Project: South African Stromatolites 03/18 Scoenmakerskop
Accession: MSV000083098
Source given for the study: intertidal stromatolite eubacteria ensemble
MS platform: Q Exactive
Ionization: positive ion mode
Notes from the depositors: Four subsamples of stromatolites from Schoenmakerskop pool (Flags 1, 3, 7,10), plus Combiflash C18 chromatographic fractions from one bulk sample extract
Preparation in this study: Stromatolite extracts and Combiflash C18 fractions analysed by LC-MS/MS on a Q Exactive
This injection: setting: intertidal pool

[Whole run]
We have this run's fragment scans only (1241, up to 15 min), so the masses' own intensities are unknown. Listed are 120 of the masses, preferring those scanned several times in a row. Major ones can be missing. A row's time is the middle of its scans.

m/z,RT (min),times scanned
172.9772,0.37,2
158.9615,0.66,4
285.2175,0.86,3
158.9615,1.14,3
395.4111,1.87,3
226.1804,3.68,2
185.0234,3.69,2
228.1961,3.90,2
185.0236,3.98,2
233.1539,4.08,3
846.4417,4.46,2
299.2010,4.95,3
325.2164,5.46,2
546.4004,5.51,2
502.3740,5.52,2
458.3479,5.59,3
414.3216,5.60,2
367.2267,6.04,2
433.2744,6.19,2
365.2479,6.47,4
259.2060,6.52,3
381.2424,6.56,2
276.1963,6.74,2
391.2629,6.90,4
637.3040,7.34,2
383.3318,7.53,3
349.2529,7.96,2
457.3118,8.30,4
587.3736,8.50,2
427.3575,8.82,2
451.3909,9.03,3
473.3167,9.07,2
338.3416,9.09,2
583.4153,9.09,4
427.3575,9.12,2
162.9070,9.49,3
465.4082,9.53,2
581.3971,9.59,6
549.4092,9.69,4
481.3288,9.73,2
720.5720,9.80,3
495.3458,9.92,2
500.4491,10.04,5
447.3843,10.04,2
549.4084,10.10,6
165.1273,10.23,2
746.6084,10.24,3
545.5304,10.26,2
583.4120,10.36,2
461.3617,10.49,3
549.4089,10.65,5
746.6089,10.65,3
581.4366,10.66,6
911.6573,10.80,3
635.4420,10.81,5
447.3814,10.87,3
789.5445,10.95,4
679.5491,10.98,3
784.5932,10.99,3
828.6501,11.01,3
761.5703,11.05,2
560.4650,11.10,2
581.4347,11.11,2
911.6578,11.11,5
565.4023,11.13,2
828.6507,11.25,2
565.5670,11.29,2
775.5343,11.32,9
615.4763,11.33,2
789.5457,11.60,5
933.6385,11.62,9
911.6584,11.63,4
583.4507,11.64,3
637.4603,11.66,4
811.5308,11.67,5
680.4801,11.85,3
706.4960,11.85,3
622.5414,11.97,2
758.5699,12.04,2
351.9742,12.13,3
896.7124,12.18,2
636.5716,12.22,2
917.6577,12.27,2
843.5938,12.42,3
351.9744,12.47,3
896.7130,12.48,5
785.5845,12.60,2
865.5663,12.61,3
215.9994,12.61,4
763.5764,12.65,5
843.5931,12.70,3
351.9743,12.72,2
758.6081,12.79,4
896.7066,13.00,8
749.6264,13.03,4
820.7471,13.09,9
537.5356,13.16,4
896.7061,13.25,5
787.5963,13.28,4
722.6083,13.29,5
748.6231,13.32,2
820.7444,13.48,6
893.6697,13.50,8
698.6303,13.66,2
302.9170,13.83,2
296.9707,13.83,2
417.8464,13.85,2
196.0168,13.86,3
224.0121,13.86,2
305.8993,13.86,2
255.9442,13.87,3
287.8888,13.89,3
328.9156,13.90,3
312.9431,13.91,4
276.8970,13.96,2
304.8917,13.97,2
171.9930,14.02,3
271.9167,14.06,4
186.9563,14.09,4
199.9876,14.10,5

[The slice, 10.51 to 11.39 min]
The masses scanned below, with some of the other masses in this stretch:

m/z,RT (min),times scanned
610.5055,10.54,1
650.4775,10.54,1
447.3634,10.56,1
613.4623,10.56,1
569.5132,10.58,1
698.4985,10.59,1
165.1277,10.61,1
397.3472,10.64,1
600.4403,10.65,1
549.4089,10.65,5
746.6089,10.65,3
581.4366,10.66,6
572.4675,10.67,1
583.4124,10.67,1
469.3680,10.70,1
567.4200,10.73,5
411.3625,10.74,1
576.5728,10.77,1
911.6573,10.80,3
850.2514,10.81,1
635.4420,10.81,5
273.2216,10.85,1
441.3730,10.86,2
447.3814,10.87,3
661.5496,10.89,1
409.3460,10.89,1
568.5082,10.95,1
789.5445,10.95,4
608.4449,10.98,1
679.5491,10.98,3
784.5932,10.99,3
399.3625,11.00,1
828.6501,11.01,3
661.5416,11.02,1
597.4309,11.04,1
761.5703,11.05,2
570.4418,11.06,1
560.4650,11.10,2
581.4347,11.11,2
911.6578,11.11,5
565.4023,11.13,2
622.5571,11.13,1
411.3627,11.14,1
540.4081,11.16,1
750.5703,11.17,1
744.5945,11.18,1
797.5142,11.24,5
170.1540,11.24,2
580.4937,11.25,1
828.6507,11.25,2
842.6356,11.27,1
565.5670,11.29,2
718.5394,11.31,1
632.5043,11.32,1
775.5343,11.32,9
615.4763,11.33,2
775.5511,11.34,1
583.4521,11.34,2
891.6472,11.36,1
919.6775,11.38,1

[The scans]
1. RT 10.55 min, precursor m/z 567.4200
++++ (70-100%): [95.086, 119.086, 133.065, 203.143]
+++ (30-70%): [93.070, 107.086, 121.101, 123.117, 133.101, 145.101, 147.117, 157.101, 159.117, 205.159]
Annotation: C40H55O2+; most likely C40H54O2 as [M+H]+. No structure assigned. (p = 0.92). Class: Prenol lipids.
Annotated peaks:
- 93.070 C7H9+
- 95.086 C7H11+
- 107.086 C8H11+
- 119.086 C9H11+
- 121.101 C9H13+
- 123.117 C9H15+
- 133.065 C9H9O+
- 133.101 C10H13+
- 145.101 C11H13+
- 147.117 C11H15+
- 157.101 C12H13+
- 159.117 C12H15+
- 203.143 C14H19O+
- 205.159 C14H21O+
Ranked candidates for C40H54O2 [M+H]+:
- 17% 3'-Hydroxyechinenone, CC(C=CC=C(C)C=CC1=C(C)CC(O)CC1(C)C)=CC=CC=C(C)C=CC=C(C)C=CC1=C(C)C(=O)CCC1(C)C
- 10% 4'-hydroxyechinenone, CC(C=CC=C(C)C=CC1=C(C)C(=O)CCC1(C)C)=CC=CC=C(C)C=CC=C(C)C=CC1=C(C)C(O)CCC1(C)C
- 4% CC(C=CC=C(C)C=CC1=C(C)C(=O)CCC1(C)C)=CC=CC=C(C)C=CC=C(C)C=CC1=C(C)CCC(O)C1(C)C
- 69% not listed

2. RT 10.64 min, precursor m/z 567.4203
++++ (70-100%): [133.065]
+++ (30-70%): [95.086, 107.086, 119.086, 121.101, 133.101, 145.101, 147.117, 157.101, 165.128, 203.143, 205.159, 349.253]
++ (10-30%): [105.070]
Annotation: C40H55O2+; most likely C40H54O2 as [M+H]+. No structure assigned. (p = 0.92).
Annotated peaks:
- 95.086 C7H11+
- 105.070 C8H9+
- 107.086 C8H11+
- 119.086 C9H11+
- 121.101 C9H13+
- 133.065 C9H9O+
- 133.101 C10H13+
- 145.101 C11H13+
- 147.117 C11H15+
- 157.101 C12H13+
- 165.128 C11H17O+
- 203.143 C14H19O+
- 205.159 C14H21O+
- 349.253 C25H33O+
Ranked candidates for C40H54O2 [M+H]+:
- 17% 3'-Hydroxyechinenone, CC(C=CC=C(C)C=CC1=C(C)CC(O)CC1(C)C)=CC=CC=C(C)C=CC=C(C)C=CC1=C(C)C(=O)CCC1(C)C
- 10% 4'-hydroxyechinenone, CC(C=CC=C(C)C=CC1=C(C)C(=O)CCC1(C)C)=CC=CC=C(C)C=CC=C(C)C=CC1=C(C)C(O)CCC1(C)C
- 4% CC(C=CC=C(C)C=CC1=C(C)C(=O)CCC1(C)C)=CC=CC=C(C)C=CC=C(C)C=CC1=C(C)CCC(O)C1(C)C
- 69% not listed

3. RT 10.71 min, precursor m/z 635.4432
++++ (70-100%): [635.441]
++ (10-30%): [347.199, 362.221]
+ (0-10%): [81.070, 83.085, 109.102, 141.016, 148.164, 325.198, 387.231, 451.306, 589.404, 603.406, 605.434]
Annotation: Precursor loses CH2O to 605.434. Fragments with one fitting formula: 109.102 C8H13+, 83.085 C6H11+, 81.070 C6H9+. No confident formula. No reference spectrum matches.

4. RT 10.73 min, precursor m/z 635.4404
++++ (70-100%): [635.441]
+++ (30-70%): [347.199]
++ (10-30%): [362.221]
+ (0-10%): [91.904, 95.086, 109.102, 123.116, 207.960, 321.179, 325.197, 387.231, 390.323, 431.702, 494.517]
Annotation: Fragments with one fitting formula: 109.102 C8H13+, 95.086 C7H11+. No confident formula. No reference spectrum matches.

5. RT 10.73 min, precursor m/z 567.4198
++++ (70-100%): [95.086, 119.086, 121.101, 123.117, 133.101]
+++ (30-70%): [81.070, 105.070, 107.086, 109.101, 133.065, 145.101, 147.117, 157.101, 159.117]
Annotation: Ion formula C40H55O2+; adduct and structure open. (p = 1.00). Class: Prenol lipids.
Annotated peaks:
- 81.070 C6H9+
- 95.086 C7H11+
- 105.070 C8H9+
- 107.086 C8H11+
- 109.101 C8H13+
- 119.086 C9H11+
- 121.101 C9H13+
- 123.117 C9H15+
- 133.065 C9H9O+
- 133.101 C10H13+
- 145.101 C11H13+
- 147.117 C11H15+
- 157.101 C12H13+
- 159.117 C12H15+

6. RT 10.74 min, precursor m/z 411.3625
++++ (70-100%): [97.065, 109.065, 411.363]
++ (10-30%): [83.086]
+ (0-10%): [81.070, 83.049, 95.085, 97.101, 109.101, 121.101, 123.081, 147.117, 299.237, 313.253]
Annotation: Level 3: related to the [M+H]+ ion of Brassicasterol, CC(C)C(C)C=CC(C)C1CCC2C3CC=C4CC(O)CCC4(C)C3CCC12C, with +C (+12.0000 Da). That gives C29H46O ([M+H]+). The link is tentative.
Annotated peaks:
- 81.070 C6H9+
- 83.049 C5H7O+
- 83.086 C6H11+
- 95.085 C7H11+
- 97.065 C6H9O+
- 97.101 C7H13+
- 109.065 C7H9O+
- 109.101 C8H13+
- 121.101 C9H13+
- 123.081 C8H11O+
- 147.117 C11H15+
- 411.363 C29H47O+ precursor

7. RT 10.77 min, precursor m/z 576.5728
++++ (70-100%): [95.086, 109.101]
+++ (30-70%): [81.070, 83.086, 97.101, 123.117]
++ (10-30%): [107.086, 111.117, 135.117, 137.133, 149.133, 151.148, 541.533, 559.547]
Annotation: Ion formula C38H74NO2+; adduct and structure open. (p = 0.96).
Annotated peaks:
- 81.070 C6H9+
- 83.086 C6H11+
- 95.086 C7H11+
- 97.101 C7H13+
- 107.086 C8H11+
- 109.101 C8H13+
- 111.117 C8H15+
- 123.117 C9H15+
- 135.117 C10H15+
- 137.133 C10H17+
- 149.133 C11H17+
- 151.148 C11H19+
- 541.533 C38H69O+ (H2O + NH3 lost)
- 559.547 C38H71O2+ (NH3 lost)

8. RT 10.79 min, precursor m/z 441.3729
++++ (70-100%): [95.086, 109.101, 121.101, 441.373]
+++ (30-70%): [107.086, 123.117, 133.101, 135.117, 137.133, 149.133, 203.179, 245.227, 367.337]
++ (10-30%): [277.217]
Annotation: Ion formula C30H49O2+; adduct and structure open. (p = 1.00). Class: Prenol lipids.
Annotated peaks:
- 95.086 C7H11+
- 107.086 C8H11+
- 109.101 C8H13+
- 121.101 C9H13+
- 123.117 C9H15+
- 133.101 C10H13+
- 135.117 C10H15+
- 137.133 C10H17+
- 149.133 C11H17+
- 203.179 C15H23+
- 245.227 C18H29+
- 277.217 C18H29O2+
- 367.337 C27H43+ (C3H6O2 lost)
- 441.373 C30H49O2+ precursor

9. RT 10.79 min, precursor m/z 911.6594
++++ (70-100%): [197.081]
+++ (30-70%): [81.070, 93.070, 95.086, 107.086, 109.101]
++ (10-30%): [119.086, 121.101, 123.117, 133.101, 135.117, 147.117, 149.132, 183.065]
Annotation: Fragments with one fitting formula: 149.132 C11H17+, 147.117 C11H15+, 135.117 C10H15+, 133.101 C10H13+, 123.117 C9H15+, 121.101 C9H13+, 119.086 C9H11+, 109.101 C8H13+, 107.086 C8H11+, 95.086 C7H11+, 93.070 C7H9+, 81.070 C6H9+. No confident formula. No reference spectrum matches.

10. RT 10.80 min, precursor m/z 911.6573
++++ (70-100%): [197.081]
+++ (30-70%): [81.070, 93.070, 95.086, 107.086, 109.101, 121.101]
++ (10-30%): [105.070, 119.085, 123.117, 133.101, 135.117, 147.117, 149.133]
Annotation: Fragments with one fitting formula: 149.133 C11H17+, 147.117 C11H15+, 135.117 C10H15+, 133.101 C10H13+, 123.117 C9H15+, 121.101 C9H13+, 119.085 C9H11+, 109.101 C8H13+, 107.086 C8H11+, 105.070 C8H9+, 95.086 C7H11+, 93.070 C7H9+, 81.070 C6H9+. No confident formula. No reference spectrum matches.

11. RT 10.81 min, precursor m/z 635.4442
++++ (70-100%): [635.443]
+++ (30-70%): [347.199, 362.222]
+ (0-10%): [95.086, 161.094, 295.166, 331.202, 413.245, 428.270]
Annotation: Tentative formulas, best first: C37H64O6P+ 0.60. The first would be C37H63O6P as [M+H]+. Under C37H64O6P+: fragments: 413.245 C22H38O5P+, 347.199 C17H32O5P+, 331.202 C17H32O4P+, 295.166 C13H28O5P+, 95.086 C7H11+. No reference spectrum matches.

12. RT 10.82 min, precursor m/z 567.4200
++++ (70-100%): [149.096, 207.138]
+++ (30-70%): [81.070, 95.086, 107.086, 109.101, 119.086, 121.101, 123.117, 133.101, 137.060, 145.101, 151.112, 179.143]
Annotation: Ion formula C40H55O2+; adduct and structure open. (p = 0.99). Class: Prenol lipids.
Annotated peaks:
- 81.070 C6H9+
- 95.086 C7H11+
- 107.086 C8H11+
- 109.101 C8H13+
- 119.086 C9H11+
- 121.101 C9H13+
- 123.117 C9H15+
- 133.101 C10H13+
- 137.060 C8H9O2+
- 145.101 C11H13+
- 149.096 C10H13O+
- 151.112 C10H15O+
- 179.143 C12H19O+
- 207.138 C13H19O2+

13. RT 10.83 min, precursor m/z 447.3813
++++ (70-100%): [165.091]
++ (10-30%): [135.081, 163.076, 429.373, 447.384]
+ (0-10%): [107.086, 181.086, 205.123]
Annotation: C29H51O3+; most likely C29H50O3 as [M+H]+. No structure assigned. (p = 0.88).
Annotated peaks:
- 107.086 C8H11+
- 135.081 C9H11O+
- 163.076 C10H11O2+
- 165.091 C10H13O2+
- 181.086 C10H13O3+
- 205.123 C13H17O2+
- 429.373 C29H49O2+ (H2O lost)
- 447.384 C29H51O3+ precursor
Ranked candidates for C29H50O3 [M+H]+:
- 45% Tocopherylquinone, CC1=C(C)C(=O)C(CCC(C)(O)CCCC(C)CCCC(C)CCCC(C)C)=C(C)C1=O
- 6% CC1=C(C)C(=O)C2(CCC(C)CCCC(C)CCCC(C)CCCC(C)C)OC2(C)C1=O
- 6% CC1=C(C)C2=C(CCC(C)(CCCC(C)CCCC(C)CCCC(C)C)O2)C(C)(O)C1=O
- 5% Cc1c(O)c(C)c2c(c1CO)OC(C)(CCCC(C)CCCC(C)CCCC(C)C)CC2
- 4% CC1=C(C)C(C)(O)C(=O)C2=C1OC(C)(CCCC(C)CCCC(C)CCCC(C)C)CC2
- 34% not listed

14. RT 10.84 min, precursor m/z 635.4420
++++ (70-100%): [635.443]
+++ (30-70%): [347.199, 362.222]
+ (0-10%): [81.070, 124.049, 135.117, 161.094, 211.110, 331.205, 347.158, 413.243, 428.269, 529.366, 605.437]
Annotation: Fragments with one fitting formula: 135.117 C10H15+, 81.070 C6H9+. No confident formula. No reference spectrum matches.

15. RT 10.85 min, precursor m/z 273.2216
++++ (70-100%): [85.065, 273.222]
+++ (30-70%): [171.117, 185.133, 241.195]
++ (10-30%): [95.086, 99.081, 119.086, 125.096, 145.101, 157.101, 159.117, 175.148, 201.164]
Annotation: Ion formula C19H29O+; adduct and structure open. (p = 0.99).
Annotated peaks:
- 85.065 C5H9O+
- 95.086 C7H11+
- 99.081 C6H11O+
- 119.086 C9H11+
- 125.096 C8H13O+
- 145.101 C11H13+
- 157.101 C12H13+
- 159.117 C12H15+
- 171.117 C13H15+
- 175.148 C13H19+ (C6H10O lost)
- 185.133 C14H17+ (C5H12O lost)
- 201.164 C15H21+ (C4H8O lost)
- 241.195 C18H25+ (CH4O lost)
- 273.222 C19H29O+ precursor

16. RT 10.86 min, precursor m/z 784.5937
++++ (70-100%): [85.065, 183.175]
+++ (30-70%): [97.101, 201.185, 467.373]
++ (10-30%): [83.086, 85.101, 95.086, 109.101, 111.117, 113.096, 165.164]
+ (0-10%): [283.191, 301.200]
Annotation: Fragments with one fitting formula: 165.164 C12H21+, 113.096 C7H13O+, 111.117 C8H15+, 109.101 C8H13+, 97.101 C7H13+, 95.086 C7H11+, 85.101 C6H13+, 85.065 C5H9O+, 83.086 C6H11+. No confident formula. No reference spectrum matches.

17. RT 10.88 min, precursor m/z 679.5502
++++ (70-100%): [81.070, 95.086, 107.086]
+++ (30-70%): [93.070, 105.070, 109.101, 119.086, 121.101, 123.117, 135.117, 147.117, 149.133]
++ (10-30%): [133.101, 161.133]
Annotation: Tentative formulas, best first: C41H75O7+ 0.83. The first would be C41H74O7 as [M+H]+. Under C41H75O7+: assigned product ions: 161.133 C12H17+, 149.133 C11H17+, 147.117 C11H15+, 135.117 C10H15+, 133.101 C10H13+, 123.117 C9H15+, 121.101 C9H13+, 119.086 C9H11+, 109.101 C8H13+, 107.086 C8H11+, 105.070 C8H9+, 95.086 C7H11+, 93.070 C7H9+, 81.070 C6H9+. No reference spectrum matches.

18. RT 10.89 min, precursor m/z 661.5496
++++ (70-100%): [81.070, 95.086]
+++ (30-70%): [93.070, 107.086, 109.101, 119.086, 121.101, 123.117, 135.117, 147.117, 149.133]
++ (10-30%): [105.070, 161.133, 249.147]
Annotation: Fragments with one fitting formula: 161.133 C12H17+, 149.133 C11H17+, 147.117 C11H15+, 135.117 C10H15+, 123.117 C9H15+, 121.101 C9H13+, 119.086 C9H11+, 109.101 C8H13+, 107.086 C8H11+, 105.070 C8H9+, 95.086 C7H11+, 93.070 C7H9+, 81.070 C6H9+. Tentative formulas, best first: C40H73N2O5+ 0.09. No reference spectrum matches.

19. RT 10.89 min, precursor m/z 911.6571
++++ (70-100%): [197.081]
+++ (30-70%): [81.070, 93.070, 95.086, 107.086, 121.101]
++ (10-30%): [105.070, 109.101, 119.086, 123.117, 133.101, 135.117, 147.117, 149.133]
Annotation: Fragments with one fitting formula: 149.133 C11H17+, 147.117 C11H15+, 135.117 C10H15+, 133.101 C10H13+, 123.117 C9H15+, 121.101 C9H13+, 119.086 C9H11+, 109.101 C8H13+, 107.086 C8H11+, 105.070 C8H9+, 95.086 C7H11+, 93.070 C7H9+, 81.070 C6H9+. No confident formula. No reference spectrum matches.

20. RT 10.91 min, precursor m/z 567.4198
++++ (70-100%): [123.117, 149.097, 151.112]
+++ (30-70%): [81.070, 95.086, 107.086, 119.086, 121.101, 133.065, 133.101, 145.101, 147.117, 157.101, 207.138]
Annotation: Ion formula C40H55O2+; adduct and structure open. (p = 0.99).
Annotated peaks:
- 81.070 C6H9+
- 95.086 C7H11+
- 107.086 C8H11+
- 119.086 C9H11+
- 121.101 C9H13+
- 123.117 C9H15+
- 133.065 C9H9O+
- 133.101 C10H13+
- 145.101 C11H13+
- 147.117 C11H15+
- 149.097 C10H13O+
- 151.112 C10H15O+
- 157.101 C12H13+
- 207.138 C13H19O2+

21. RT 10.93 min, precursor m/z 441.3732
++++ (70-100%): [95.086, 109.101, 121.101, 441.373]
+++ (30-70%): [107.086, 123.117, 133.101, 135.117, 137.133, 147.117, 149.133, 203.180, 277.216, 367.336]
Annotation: Ion formula C30H49O2+; adduct and structure open. (p = 1.00).
Annotated peaks:
- 95.086 C7H11+
- 107.086 C8H11+
- 109.101 C8H13+
- 121.101 C9H13+
- 123.117 C9H15+
- 133.101 C10H13+
- 135.117 C10H15+
- 137.133 C10H17+
- 147.117 C11H15+
- 149.133 C11H17+
- 203.180 C15H23+
- 277.216 C18H29O2+
- 367.336 C27H43+ (C3H6O2 lost)
- 441.373 C30H49O2+ precursor

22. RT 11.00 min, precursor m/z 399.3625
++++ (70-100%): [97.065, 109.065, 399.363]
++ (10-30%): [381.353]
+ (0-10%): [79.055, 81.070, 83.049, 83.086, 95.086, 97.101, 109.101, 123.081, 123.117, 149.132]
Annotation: Tentatively campest-4-en-3-one, CC(C)C(C)CCC(C)C1CCC2C3CCC4=CC(=O)CCC4(C)C3CCC12C (C28H46O, [M+H]+). (p = 0.70).
Annotated peaks:
- 79.055 C6H7+
- 81.070 C6H9+
- 83.049 C5H7O+
- 83.086 C6H11+
- 95.086 C7H11+
- 97.065 C6H9O+
- 97.101 C7H13+
- 109.065 C7H9O+
- 109.101 C8H13+
- 123.081 C8H11O+
- 123.117 C9H15+
- 149.132 C11H17+
- 381.353 C28H45+ (H2O lost)
- 399.363 C28H47O+ precursor
Ranked candidates for C28H46O [M+H]+:
- 70% campest-4-en-3-one, CC(C)C(C)CCC(C)C1CCC2C3CCC4=CC(=O)CCC4(C)C3CCC12C
- 3% CCC(C)CCCC(C)C1CCC2C3CCC4=CC(=O)CCC4(C)C3CCC12C
- 27% not listed

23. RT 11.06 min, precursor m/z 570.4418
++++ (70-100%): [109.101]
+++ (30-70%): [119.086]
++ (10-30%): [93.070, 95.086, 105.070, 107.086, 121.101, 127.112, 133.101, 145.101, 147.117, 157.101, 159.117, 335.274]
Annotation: Tentatively Zeaxanthin, CC(C=CC=C(C)C=CC1=C(C)CC(O)CC1(C)C)=CC=CC=C(C)C=CC=C(C)C=CC1=C(C)CC(O)CC1(C)C or a related isomer (C40H56O2, [M+H]+). What was isolated is the M+1 isotope of that ion. (p = 0.55)

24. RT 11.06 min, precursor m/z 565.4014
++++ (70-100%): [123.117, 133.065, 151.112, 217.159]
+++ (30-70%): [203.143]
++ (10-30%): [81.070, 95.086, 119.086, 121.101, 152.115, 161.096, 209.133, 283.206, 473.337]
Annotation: Fragments with one fitting formula: 151.112 C10H15O+, 123.117 C9H15+, 121.101 C9H13+, 119.086 C9H11+, 95.086 C7H11+, 81.070 C6H9+. Tentative formulas, best first: C35H53N2O4+ 0.17. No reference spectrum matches.

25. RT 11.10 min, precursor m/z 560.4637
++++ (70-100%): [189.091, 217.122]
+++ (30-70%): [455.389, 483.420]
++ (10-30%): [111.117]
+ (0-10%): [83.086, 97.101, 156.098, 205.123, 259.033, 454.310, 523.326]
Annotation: Fragments with one fitting formula: 111.117 C8H15+, 97.101 C7H13+, 83.086 C6H11+. No confident formula. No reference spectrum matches.

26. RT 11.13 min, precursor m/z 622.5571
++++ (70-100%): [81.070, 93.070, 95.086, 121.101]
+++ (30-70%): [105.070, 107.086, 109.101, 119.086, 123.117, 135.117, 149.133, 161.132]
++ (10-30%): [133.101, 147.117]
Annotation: Precursor ion composition C42H72NO2+; no structure assigned.
Annotated peaks:
- 81.070 C6H9+
- 93.070 C7H9+
- 95.086 C7H11+
- 105.070 C8H9+
- 107.086 C8H11+
- 109.101 C8H13+
- 119.086 C9H11+
- 121.101 C9H13+
- 123.117 C9H15+
- 133.101 C10H13+
- 135.117 C10H15+
- 147.117 C11H15+
- 149.133 C11H17+
- 161.132 C12H17+

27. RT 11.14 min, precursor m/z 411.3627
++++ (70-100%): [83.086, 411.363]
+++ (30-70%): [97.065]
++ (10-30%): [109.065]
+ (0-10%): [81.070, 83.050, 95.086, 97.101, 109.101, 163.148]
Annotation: Ion formula C29H47O+; adduct and structure open. (p = 1.00). Class: Steroids and steroid derivatives.
Annotated peaks:
- 81.070 C6H9+
- 83.050 C5H7O+
- 83.086 C6H11+
- 95.086 C7H11+
- 97.065 C6H9O+
- 97.101 C7H13+
- 109.065 C7H9O+
- 109.101 C8H13+
- 163.148 C12H19+
- 411.363 C29H47O+ precursor

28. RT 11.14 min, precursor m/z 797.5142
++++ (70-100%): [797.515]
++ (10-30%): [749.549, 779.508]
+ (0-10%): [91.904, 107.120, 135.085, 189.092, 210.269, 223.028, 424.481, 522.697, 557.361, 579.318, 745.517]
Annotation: No confident formula. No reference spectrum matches.

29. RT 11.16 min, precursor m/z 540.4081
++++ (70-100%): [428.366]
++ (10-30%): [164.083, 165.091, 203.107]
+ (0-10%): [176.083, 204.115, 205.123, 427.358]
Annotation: Tentative formulas, best first: C31H58NO4S+ 0.74. Under C31H58NO4S+: fragments: 427.358 C29H47O2+, 205.123 C13H17O2+, 203.107 C13H15O2+, 165.091 C10H13O2+. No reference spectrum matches.

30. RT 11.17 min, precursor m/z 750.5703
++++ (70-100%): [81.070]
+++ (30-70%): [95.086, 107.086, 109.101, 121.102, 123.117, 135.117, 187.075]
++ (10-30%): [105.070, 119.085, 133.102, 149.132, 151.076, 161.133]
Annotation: Fragments with one fitting formula: 161.133 C12H17+, 149.132 C11H17+, 135.117 C10H15+, 133.102 C10H13+, 123.117 C9H15+, 121.102 C9H13+, 119.085 C9H11+, 109.101 C8H13+, 107.086 C8H11+, 105.070 C8H9+, 95.086 C7H11+, 81.070 C6H9+. Tentative formulas, best first: C47H76NO6+ 0.12. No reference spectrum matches.

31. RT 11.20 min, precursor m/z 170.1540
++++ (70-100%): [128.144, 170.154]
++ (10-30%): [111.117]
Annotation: C10H20NO+; most likely C10H19NO as [M+H]+. No structure assigned. (p = 0.90).
Annotated peaks:
- 111.117 C8H15+ (C2H5NO lost)
- 128.144 C8H18N+ (C2H2O lost)
- 170.154 C10H20NO+ precursor
Ranked candidates for C10H19NO [M+H]+:
- 12% 1-(azonan-1-yl)ethanone, CC(=O)N1CCCCCCCC1
- 88% not listed

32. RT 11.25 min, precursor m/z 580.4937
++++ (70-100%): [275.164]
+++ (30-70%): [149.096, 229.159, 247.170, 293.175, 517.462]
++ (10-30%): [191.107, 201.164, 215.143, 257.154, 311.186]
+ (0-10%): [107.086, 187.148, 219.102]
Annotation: C35H66NO5+; most likely C35H62O5 as [M+NH4]+. No structure assigned. (p = 0.98).
Annotated peaks:
- 107.086 C8H11+
- 149.096 C10H13O+
- 187.148 C14H19+
- 191.107 C12H15O2+
- 201.164 C15H21+
- 215.143 C15H19O+
- 219.102 C13H15O3+
- 229.159 C16H21O+
- 247.170 C16H23O2+
- 257.154 C17H21O2+
- 275.164 C17H23O3+
- 293.175 C17H25O4+
- 311.186 C17H27O5+
- 517.462 C34H61O3+ (CH5NO2 lost)

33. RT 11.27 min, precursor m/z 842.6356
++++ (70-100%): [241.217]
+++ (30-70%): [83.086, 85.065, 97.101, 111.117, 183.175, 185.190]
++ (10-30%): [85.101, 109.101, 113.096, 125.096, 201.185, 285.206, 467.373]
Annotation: Fragments with one fitting formula: 125.096 C8H13O+, 113.096 C7H13O+, 111.117 C8H15+, 109.101 C8H13+, 97.101 C7H13+, 85.101 C6H13+, 85.065 C5H9O+, 83.086 C6H11+. No confident formula. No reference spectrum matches.

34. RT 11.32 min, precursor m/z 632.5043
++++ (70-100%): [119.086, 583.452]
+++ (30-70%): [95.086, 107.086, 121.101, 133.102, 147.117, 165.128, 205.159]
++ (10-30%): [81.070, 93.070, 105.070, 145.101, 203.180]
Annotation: C42H66NO3+; most likely C42H62O3 as [M+NH4]+. No structure assigned. (p = 0.92).
Annotated peaks:
- 81.070 C6H9+
- 93.070 C7H9+
- 95.086 C7H11+
- 105.070 C8H9+
- 107.086 C8H11+
- 119.086 C9H11+
- 121.101 C9H13+
- 133.102 C10H13+
- 145.101 C11H13+
- 147.117 C11H15+
- 165.128 C11H17O+
- 203.180 C15H23+
- 205.159 C14H21O+
- 583.452 C41H59O2+

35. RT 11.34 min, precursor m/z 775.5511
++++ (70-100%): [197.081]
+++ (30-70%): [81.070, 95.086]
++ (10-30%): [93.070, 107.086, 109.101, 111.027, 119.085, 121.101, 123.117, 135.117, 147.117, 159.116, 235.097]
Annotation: Fragments with one fitting formula: 159.116 C12H15+, 147.117 C11H15+, 135.117 C10H15+, 123.117 C9H15+, 121.101 C9H13+, 119.085 C9H11+, 109.101 C8H13+, 107.086 C8H11+, 95.086 C7H11+, 93.070 C7H9+, 81.070 C6H9+. No confident formula. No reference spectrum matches.

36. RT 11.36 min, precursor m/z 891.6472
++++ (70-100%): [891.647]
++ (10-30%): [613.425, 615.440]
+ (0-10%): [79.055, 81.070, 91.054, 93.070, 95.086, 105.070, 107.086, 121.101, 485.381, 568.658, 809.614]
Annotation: C57H88NaO6+; most likely C57H88O6 as [M+Na]+. No structure assigned. (p = 0.88). Class: Glycerolipids.
Annotated peaks:
- 79.055 C6H7+
- 81.070 C6H9+
- 91.054 C7H7+
- 93.070 C7H9+
- 95.086 C7H11+
- 105.070 C8H9+
- 107.086 C8H11+
- 121.101 C9H13+
- 485.381 C26H54NaO6+
- 891.647 C57H88NaO6+ precursor

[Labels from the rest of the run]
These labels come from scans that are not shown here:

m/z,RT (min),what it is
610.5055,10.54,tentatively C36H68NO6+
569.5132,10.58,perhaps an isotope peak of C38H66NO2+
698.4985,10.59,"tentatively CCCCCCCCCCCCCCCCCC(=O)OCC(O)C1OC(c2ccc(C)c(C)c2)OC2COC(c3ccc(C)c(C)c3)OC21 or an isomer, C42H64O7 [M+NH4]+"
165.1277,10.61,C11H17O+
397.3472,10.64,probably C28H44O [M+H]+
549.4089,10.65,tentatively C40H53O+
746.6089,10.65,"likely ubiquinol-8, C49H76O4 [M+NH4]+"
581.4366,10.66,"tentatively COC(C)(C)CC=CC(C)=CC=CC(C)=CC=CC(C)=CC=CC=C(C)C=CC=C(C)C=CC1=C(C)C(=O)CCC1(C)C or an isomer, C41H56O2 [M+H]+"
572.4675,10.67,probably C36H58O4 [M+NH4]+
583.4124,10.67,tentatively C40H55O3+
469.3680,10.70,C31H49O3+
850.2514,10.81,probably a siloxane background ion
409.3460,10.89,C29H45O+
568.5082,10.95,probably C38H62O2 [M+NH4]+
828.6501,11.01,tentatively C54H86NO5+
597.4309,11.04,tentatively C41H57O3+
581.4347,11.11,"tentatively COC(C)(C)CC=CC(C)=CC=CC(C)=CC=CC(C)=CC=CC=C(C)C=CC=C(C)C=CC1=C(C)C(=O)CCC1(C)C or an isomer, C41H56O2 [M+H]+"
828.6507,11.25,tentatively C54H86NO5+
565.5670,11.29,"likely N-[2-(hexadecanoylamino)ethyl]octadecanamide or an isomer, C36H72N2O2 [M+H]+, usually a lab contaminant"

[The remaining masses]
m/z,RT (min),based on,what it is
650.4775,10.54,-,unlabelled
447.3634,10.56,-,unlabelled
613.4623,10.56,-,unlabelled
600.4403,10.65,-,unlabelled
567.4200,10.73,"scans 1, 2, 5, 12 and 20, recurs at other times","probably C40H54O2 [M+H]+ (perhaps background, or a peak's tail)"
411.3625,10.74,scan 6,probably C29H46O [M+H]+
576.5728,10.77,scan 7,C38H74NO2+
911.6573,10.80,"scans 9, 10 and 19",unlabelled
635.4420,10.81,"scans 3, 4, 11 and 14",unlabelled
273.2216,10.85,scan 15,C19H29O+
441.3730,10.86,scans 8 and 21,C30H49O2+
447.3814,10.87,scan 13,probably C29H50O3 [M+H]+
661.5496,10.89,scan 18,unlabelled
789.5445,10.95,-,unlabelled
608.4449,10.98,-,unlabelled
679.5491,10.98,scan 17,unlabelled
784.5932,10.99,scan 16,unlabelled
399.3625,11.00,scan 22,"tentatively campest-4-en-3-one, C28H46O [M+H]+"
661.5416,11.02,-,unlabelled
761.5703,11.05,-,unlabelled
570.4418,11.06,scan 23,perhaps an isotope peak of C40H57O2+
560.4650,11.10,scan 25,unlabelled
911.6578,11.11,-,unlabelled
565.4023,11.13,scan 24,unlabelled
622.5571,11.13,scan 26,C42H72NO2+
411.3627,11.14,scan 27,C29H47O+
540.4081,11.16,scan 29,unlabelled
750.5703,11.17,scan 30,unlabelled
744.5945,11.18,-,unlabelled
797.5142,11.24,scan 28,unlabelled
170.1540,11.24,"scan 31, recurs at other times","probably C10H19NO [M+H]+ (perhaps background, or a peak's tail)"
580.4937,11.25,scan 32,probably C35H62O5 [M+NH4]+
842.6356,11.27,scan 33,unlabelled
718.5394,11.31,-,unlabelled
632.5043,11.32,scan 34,probably C42H62O3 [M+NH4]+
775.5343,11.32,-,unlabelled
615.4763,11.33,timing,probably [M+H]+ of the molecule that gives 632.5043 (C42H62O3)
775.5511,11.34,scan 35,unlabelled
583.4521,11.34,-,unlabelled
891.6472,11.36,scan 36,probably C57H88O6 [M+Na]+
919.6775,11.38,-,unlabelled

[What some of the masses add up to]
- At 11.32 min, 2 masses probably come from one molecule, C42H62O3: 632.5043 [M+NH4]+ and 615.4763 [M+H]+.